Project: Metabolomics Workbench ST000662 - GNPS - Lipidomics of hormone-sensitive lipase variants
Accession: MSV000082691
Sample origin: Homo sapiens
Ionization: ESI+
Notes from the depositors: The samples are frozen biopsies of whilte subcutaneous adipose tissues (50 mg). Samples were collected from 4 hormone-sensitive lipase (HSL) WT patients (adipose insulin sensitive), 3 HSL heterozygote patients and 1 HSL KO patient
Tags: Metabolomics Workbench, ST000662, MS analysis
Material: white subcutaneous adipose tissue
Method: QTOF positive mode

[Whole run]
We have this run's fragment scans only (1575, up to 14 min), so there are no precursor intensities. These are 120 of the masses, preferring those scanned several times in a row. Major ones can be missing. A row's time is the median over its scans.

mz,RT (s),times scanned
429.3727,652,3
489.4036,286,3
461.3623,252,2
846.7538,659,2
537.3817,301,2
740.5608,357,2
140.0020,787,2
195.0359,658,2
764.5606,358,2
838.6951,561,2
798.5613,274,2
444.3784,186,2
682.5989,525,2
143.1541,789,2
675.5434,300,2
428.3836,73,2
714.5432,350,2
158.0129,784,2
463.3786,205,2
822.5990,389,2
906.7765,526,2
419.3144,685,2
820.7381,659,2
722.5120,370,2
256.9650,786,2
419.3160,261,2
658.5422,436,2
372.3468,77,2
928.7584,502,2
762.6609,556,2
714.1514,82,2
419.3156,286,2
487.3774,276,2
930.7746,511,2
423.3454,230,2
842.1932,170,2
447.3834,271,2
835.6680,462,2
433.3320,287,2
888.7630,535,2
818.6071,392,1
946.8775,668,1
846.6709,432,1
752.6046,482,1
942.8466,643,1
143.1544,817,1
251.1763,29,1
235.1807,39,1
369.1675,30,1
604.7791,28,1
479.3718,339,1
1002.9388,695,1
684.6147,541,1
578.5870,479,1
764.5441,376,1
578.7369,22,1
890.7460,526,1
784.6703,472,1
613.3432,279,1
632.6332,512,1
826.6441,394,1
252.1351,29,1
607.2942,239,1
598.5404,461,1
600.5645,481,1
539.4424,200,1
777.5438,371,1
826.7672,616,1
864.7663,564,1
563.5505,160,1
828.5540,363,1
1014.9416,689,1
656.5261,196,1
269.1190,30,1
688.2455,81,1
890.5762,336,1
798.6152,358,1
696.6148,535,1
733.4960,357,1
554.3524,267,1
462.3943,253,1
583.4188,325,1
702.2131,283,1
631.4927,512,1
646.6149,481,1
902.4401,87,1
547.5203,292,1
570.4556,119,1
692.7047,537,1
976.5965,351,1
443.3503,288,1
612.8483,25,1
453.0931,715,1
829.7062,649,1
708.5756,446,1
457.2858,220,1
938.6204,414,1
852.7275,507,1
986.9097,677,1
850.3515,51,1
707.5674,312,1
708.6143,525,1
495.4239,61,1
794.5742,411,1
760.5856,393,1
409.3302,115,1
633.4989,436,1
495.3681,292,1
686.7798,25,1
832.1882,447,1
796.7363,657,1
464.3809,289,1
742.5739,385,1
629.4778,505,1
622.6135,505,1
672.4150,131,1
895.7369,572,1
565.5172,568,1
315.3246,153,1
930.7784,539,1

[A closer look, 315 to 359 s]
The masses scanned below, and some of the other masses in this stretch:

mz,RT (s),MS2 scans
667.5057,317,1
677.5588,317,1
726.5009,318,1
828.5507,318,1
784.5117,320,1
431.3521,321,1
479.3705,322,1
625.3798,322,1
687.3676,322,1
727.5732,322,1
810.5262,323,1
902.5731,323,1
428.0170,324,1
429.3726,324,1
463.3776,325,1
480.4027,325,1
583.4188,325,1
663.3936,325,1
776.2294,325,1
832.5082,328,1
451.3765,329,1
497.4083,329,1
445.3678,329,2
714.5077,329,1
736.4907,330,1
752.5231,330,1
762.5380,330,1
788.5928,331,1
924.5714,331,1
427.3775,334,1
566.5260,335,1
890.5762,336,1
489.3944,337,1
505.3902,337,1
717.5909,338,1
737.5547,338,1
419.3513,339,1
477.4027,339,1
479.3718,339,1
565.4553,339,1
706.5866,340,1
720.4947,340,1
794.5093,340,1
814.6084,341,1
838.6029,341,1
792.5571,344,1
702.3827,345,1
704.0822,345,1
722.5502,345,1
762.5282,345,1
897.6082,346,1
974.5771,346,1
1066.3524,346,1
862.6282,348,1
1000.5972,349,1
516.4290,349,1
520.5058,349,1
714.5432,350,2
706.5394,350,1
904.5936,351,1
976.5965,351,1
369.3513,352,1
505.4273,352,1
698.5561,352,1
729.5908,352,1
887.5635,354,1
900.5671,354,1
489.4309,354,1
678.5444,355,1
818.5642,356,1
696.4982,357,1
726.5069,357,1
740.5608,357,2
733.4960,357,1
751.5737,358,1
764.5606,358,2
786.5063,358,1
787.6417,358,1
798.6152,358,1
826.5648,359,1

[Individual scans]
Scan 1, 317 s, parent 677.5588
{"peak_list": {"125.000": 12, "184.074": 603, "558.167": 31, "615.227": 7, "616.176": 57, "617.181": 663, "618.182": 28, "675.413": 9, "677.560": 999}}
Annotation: Level 3: SM 32:0;O2 | C37H77N2O6P | [M+H]+. Sum composition; the individual chains are not resolved.

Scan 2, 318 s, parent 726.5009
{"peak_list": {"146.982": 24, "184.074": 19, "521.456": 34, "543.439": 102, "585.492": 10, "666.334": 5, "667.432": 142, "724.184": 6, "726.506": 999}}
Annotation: [M+Na]+ of PC 30:1, C38H74NO8P.

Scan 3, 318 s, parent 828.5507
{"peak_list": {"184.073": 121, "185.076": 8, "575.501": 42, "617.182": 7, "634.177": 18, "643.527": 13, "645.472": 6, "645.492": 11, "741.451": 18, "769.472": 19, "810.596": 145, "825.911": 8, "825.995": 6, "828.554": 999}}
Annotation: Level 3: PC 40:9 | C48H78NO8P | [M+H]+.

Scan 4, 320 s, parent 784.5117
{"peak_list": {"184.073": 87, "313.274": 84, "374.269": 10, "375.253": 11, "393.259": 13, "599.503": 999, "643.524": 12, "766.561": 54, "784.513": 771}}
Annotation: Lipid: PS 36:4 (C42H74NO10P, [M+H]+).

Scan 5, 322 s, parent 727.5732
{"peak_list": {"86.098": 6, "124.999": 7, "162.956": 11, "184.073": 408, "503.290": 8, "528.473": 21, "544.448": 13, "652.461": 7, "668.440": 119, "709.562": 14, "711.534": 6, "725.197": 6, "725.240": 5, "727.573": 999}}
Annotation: Level 3: SM 36:3;O2 | C41H79N2O6P | [M+H]+.

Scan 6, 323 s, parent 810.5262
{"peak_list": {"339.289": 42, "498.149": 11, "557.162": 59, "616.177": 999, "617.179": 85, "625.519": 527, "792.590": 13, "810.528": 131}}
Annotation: PS 38:5, C44H76NO10P, [M+H]+; phosphatidylserine by its class-specific fragments. Only the total of carbons and double bonds is known.

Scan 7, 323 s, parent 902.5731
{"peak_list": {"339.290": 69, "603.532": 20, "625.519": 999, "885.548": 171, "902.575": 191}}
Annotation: Ion C47H85NO13P+, likely [M+NH4]+ of C47H81O13P; structure open.

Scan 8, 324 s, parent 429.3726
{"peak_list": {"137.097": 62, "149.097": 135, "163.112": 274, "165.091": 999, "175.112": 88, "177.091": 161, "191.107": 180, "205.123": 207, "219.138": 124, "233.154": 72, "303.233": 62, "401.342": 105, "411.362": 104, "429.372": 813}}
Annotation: The ion is C29H49O2+. Class: Prenol lipids.

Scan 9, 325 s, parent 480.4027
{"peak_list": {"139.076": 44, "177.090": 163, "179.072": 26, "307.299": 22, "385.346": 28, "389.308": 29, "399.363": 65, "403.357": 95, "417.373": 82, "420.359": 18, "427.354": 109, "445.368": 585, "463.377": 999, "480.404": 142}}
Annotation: Ion C29H54NO4+, likely [M+NH4]+ of C29H50O4; structure open.
Ranked candidates for C29H50O4 [M+NH4]+:
- CC1=C(CCC(C)(O)CCCC(C)CCCC(C)CCCC(C)C)C(=O)C2(C)OC2(C)C1=O (0.16)
- Alpha-Tocospiro A, CC(=O)C1(O)C(C)=C(C)C(=O)C12CCC(C)(CCCC(C)CCCC(C)CCCC(C)C)O2 (0.15)
- CC1=C(C)C(=O)C2(CCC(C)(O)CCCC(C)CCCC(C)CCCC(C)C)OC2(C)C1=O (0.10)
- CC1=C2CCC(C)(CCCC(C)CCCC(C)CCCC(C)C)OC23OC3(C)C(C)(O)C1=O (0.07)
- CC(=O)C12OC(C)(CCCC(C)CCCC(C)CCCC(C)C)CCC1(O)C(=O)C(C)=C2C (0.05)
- none of these (0.47)

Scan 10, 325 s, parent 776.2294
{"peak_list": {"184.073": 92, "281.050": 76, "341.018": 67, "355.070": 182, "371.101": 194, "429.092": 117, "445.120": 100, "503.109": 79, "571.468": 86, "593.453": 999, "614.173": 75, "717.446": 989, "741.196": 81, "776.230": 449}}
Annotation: Reads as siloxane background ion. A better scan would help confirm this.

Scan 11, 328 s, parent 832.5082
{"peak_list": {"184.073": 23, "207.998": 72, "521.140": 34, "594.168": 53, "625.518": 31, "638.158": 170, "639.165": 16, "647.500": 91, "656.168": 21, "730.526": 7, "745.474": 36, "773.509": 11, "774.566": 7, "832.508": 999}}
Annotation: Ion formula probably C44H76NNaO10P+. Another ion of the same compound would help confirm this.

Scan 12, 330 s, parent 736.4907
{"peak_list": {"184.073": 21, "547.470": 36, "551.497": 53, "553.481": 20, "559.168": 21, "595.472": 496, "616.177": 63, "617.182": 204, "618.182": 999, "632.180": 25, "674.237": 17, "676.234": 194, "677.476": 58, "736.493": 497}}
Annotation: Fragments are those of a phosphatidylethanolamine. Mass fits PE 36:6, C41H70NO8P, as [M+H]+.

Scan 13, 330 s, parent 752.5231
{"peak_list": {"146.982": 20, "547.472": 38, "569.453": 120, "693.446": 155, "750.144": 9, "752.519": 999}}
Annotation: Ion C40H76NNaO8P+, likely [M+Na]+ of C40H76NO8P; structure open.

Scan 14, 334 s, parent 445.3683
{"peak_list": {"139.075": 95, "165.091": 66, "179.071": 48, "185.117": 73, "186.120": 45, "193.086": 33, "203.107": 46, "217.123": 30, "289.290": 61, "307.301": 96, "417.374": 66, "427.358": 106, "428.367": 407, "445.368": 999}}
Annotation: Precursor loses H2O to 427.358, CO to 417.374. Ion formula probably C29H49O3+. A better scan would help confirm this.

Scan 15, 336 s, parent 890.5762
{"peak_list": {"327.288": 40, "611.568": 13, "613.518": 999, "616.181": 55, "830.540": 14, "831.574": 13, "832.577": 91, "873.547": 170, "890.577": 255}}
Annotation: Level 3: PI 37:4 | C46H81O13P | [M+NH4]+. Only the total of carbons and double bonds is known.

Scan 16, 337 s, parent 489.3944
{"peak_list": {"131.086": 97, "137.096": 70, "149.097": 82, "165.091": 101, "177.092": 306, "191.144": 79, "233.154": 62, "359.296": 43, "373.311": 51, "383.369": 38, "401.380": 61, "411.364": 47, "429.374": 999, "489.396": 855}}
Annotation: The ion is C31H53O4+.

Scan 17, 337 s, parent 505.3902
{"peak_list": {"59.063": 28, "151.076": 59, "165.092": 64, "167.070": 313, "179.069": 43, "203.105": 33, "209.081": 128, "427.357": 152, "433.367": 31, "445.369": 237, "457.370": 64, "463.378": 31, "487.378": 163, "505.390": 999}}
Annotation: The ion is best explained as C31H53O5+.

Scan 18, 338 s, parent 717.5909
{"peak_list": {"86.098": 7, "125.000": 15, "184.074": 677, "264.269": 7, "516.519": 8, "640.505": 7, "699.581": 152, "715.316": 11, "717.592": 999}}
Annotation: SM 35:1;O2, C40H81N2O6P, [M+H]+; sphingomyelin by its class-specific fragments.

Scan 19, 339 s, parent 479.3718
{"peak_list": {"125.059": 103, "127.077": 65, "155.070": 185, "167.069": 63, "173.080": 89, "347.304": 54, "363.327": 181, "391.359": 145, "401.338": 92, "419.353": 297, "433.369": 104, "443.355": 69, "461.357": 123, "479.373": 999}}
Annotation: Precursor loses C2H4O2 to 419.353. Ion C29H51O5+, likely [M+H]+ of C29H50O5; structure open.

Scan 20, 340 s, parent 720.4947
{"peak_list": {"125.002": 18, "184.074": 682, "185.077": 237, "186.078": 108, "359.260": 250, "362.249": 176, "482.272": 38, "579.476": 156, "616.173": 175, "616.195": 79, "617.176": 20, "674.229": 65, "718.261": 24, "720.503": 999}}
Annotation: The ion is C41H71NO7P+. Class: Glycerophospholipids.

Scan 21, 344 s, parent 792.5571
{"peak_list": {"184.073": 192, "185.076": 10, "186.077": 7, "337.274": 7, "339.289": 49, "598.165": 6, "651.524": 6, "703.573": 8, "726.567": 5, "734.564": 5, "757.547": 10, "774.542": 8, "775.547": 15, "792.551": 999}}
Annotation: The ion is C45H79NO8P+.

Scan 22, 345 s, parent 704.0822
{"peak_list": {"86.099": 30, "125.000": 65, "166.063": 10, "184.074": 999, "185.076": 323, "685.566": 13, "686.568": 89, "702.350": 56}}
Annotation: Best formula C20H22FN5O22 as [M+H]+; not identified further.

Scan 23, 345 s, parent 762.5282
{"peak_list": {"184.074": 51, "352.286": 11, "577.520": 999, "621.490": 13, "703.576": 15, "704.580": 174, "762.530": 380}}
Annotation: [M+H]+ of PS 34:1, C40H76NO10P (rule-based lipid annotation).

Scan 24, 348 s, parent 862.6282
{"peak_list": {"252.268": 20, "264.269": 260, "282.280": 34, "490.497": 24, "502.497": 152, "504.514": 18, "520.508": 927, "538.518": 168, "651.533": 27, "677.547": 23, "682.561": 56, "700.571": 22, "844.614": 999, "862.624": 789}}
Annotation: Hex2Cer 18:1;O2/16:0, C46H87NO13, [M+H]+ (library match).

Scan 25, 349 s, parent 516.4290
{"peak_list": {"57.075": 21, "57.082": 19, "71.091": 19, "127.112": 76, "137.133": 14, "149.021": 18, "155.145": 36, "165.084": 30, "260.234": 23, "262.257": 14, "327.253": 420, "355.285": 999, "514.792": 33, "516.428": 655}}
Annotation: Ion C29H58NO6+, likely [M+NH4]+ of C29H54O6; structure open. Class: Glycerolipids.

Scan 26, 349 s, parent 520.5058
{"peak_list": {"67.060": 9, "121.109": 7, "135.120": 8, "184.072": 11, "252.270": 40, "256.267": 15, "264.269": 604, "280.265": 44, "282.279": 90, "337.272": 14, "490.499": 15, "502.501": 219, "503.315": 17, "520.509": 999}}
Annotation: The ion is C34H66NO2+.

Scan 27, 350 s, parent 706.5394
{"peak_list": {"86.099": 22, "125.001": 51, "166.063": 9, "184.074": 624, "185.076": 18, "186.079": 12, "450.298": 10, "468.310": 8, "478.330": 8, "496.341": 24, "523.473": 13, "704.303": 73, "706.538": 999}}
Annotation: PC 30:0, C38H76NO8P, [M+H]+; phosphatidylcholine by its class-specific fragments.

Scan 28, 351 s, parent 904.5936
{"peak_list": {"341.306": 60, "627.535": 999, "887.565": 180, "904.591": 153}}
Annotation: Ion C47H87NO13P+, likely [M+NH4]+ of C47H83O13P; structure open.

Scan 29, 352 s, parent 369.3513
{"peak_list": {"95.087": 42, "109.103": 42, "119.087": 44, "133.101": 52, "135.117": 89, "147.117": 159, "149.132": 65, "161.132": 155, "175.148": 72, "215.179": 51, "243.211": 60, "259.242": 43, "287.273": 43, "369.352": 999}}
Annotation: The ion is C27H45+.

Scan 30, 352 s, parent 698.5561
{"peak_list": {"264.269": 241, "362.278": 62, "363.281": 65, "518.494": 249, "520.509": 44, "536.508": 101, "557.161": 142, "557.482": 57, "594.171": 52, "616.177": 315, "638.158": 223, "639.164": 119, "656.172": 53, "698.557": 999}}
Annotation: HexCer 18:1;O2/16:1, C40H75NO8, [M+H]+; hexosylceramide by its class-specific fragments.

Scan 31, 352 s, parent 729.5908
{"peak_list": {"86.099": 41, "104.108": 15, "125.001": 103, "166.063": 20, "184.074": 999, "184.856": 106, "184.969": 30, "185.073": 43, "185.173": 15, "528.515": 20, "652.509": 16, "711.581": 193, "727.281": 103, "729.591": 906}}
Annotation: Lipid: SM 36:2;O2 (C41H81N2O6P, [M+H]+).

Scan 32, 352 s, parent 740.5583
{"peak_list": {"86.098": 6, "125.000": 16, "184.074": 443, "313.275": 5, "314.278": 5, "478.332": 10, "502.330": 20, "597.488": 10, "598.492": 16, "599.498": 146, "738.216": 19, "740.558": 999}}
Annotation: Level 3: PC O-34:4 | C42H78NO7P | [M+H]+.

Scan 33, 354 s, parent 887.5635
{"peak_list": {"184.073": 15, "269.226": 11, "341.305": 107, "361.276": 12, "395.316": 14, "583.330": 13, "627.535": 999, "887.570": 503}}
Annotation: Elutes with scan 28, and the two masses fit one molecule, C47H83O13P, as [M+NH4]+ there and [M+H]+ here. A weak lead: PI 38:4, C47H83O13P, [M+H]+.

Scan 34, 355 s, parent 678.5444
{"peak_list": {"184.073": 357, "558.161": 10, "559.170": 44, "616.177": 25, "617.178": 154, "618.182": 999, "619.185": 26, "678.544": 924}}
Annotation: Ion formula probably C37H77NO7P+.

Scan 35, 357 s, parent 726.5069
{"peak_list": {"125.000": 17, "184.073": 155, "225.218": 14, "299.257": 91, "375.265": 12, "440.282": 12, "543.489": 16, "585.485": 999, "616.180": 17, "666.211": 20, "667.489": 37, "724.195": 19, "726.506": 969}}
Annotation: The ion is C40H73NO8P+.

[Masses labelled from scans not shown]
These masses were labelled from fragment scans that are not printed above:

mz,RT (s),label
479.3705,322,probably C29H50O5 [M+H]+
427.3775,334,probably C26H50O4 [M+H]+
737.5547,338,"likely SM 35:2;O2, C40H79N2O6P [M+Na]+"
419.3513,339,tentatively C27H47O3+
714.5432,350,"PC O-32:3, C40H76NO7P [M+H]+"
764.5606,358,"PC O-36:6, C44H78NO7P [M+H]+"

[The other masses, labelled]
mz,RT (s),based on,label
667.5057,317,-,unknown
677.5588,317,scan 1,"SM 32:0;O2, C37H77N2O6P [M+H]+"
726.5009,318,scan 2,"PC 30:1, C38H74NO8P [M+Na]+"
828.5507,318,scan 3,"PC 40:9, C48H78NO8P [M+H]+"
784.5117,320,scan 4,"PS 36:4, C42H74NO10P [M+H]+"
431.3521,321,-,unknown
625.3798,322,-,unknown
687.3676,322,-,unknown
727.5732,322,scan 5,"SM 36:3;O2, C41H79N2O6P [M+H]+"
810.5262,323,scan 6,"PS 38:5, C44H76NO10P [M+H]+"
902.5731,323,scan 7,probably C47H81O13P [M+NH4]+
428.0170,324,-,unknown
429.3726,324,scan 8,C29H49O2+
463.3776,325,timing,probably [M+H]+ of the molecule that gives 480.4027 (C29H50O4)
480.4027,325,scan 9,probably C29H50O4 [M+NH4]+
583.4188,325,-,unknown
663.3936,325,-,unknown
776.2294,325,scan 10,probably a siloxane background ion
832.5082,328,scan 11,tentatively C44H76NNaO10P+
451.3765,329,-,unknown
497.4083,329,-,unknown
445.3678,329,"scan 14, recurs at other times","tentatively C29H49O3+ (perhaps background, or a peak's tail)"
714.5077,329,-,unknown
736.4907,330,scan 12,"PE 36:6, C41H70NO8P [M+H]+"
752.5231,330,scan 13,probably C40H76NO8P [M+Na]+
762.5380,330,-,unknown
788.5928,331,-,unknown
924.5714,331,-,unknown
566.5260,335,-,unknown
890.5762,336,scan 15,"PI 37:4, C46H81O13P [M+NH4]+"
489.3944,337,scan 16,C31H53O4+
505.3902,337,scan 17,C31H53O5+
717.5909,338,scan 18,"SM 35:1;O2, C40H81N2O6P [M+H]+"
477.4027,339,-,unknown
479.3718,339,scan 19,probably C29H50O5 [M+H]+
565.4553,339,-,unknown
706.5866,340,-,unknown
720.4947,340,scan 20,C41H71NO7P+
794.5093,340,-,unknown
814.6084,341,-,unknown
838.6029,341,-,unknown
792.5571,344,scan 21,C45H79NO8P+
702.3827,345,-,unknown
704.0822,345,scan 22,probably C20H22FN5O22 [M+H]+
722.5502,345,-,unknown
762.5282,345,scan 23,"PS 34:1, C40H76NO10P [M+H]+"
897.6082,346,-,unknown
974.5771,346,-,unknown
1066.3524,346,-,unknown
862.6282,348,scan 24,"putatively Hex2Cer 18:1;O2/16:0, C46H87NO13 [M+H]+"
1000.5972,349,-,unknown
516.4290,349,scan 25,probably C29H54O6 [M+NH4]+
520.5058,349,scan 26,C34H66NO2+
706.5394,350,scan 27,"PC 30:0, C38H76NO8P [M+H]+"
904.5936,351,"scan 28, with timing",probably [M+NH4]+ of the molecule that gives 887.5635 (tentatively PI 38:4)
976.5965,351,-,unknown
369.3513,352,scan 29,C27H45+
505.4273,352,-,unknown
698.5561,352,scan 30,"HexCer 18:1;O2/16:1, C40H75NO8 [M+H]+"
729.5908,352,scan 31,"SM 36:2;O2, C41H81N2O6P [M+H]+"
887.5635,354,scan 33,"tentatively PI 38:4, C47H83O13P [M+H]+"
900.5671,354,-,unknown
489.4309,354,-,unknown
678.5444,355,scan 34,tentatively C37H77NO7P+
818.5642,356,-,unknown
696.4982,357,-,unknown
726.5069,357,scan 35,C40H73NO8P+
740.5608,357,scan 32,"PC O-34:4, C42H78NO7P [M+H]+"
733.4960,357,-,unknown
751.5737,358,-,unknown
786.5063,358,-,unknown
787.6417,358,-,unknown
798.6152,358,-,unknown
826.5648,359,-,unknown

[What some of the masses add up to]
- At 325 s, 2 masses probably come from one molecule, C29H50O4: 480.4027 [M+NH4]+ and 463.3776 [M+H]+.
- At 354 s, 2 masses probably come from one molecule, tentatively PI 38:4 (C47H83O13P): 887.5635 [M+H]+ and 904.5936 [M+NH4]+.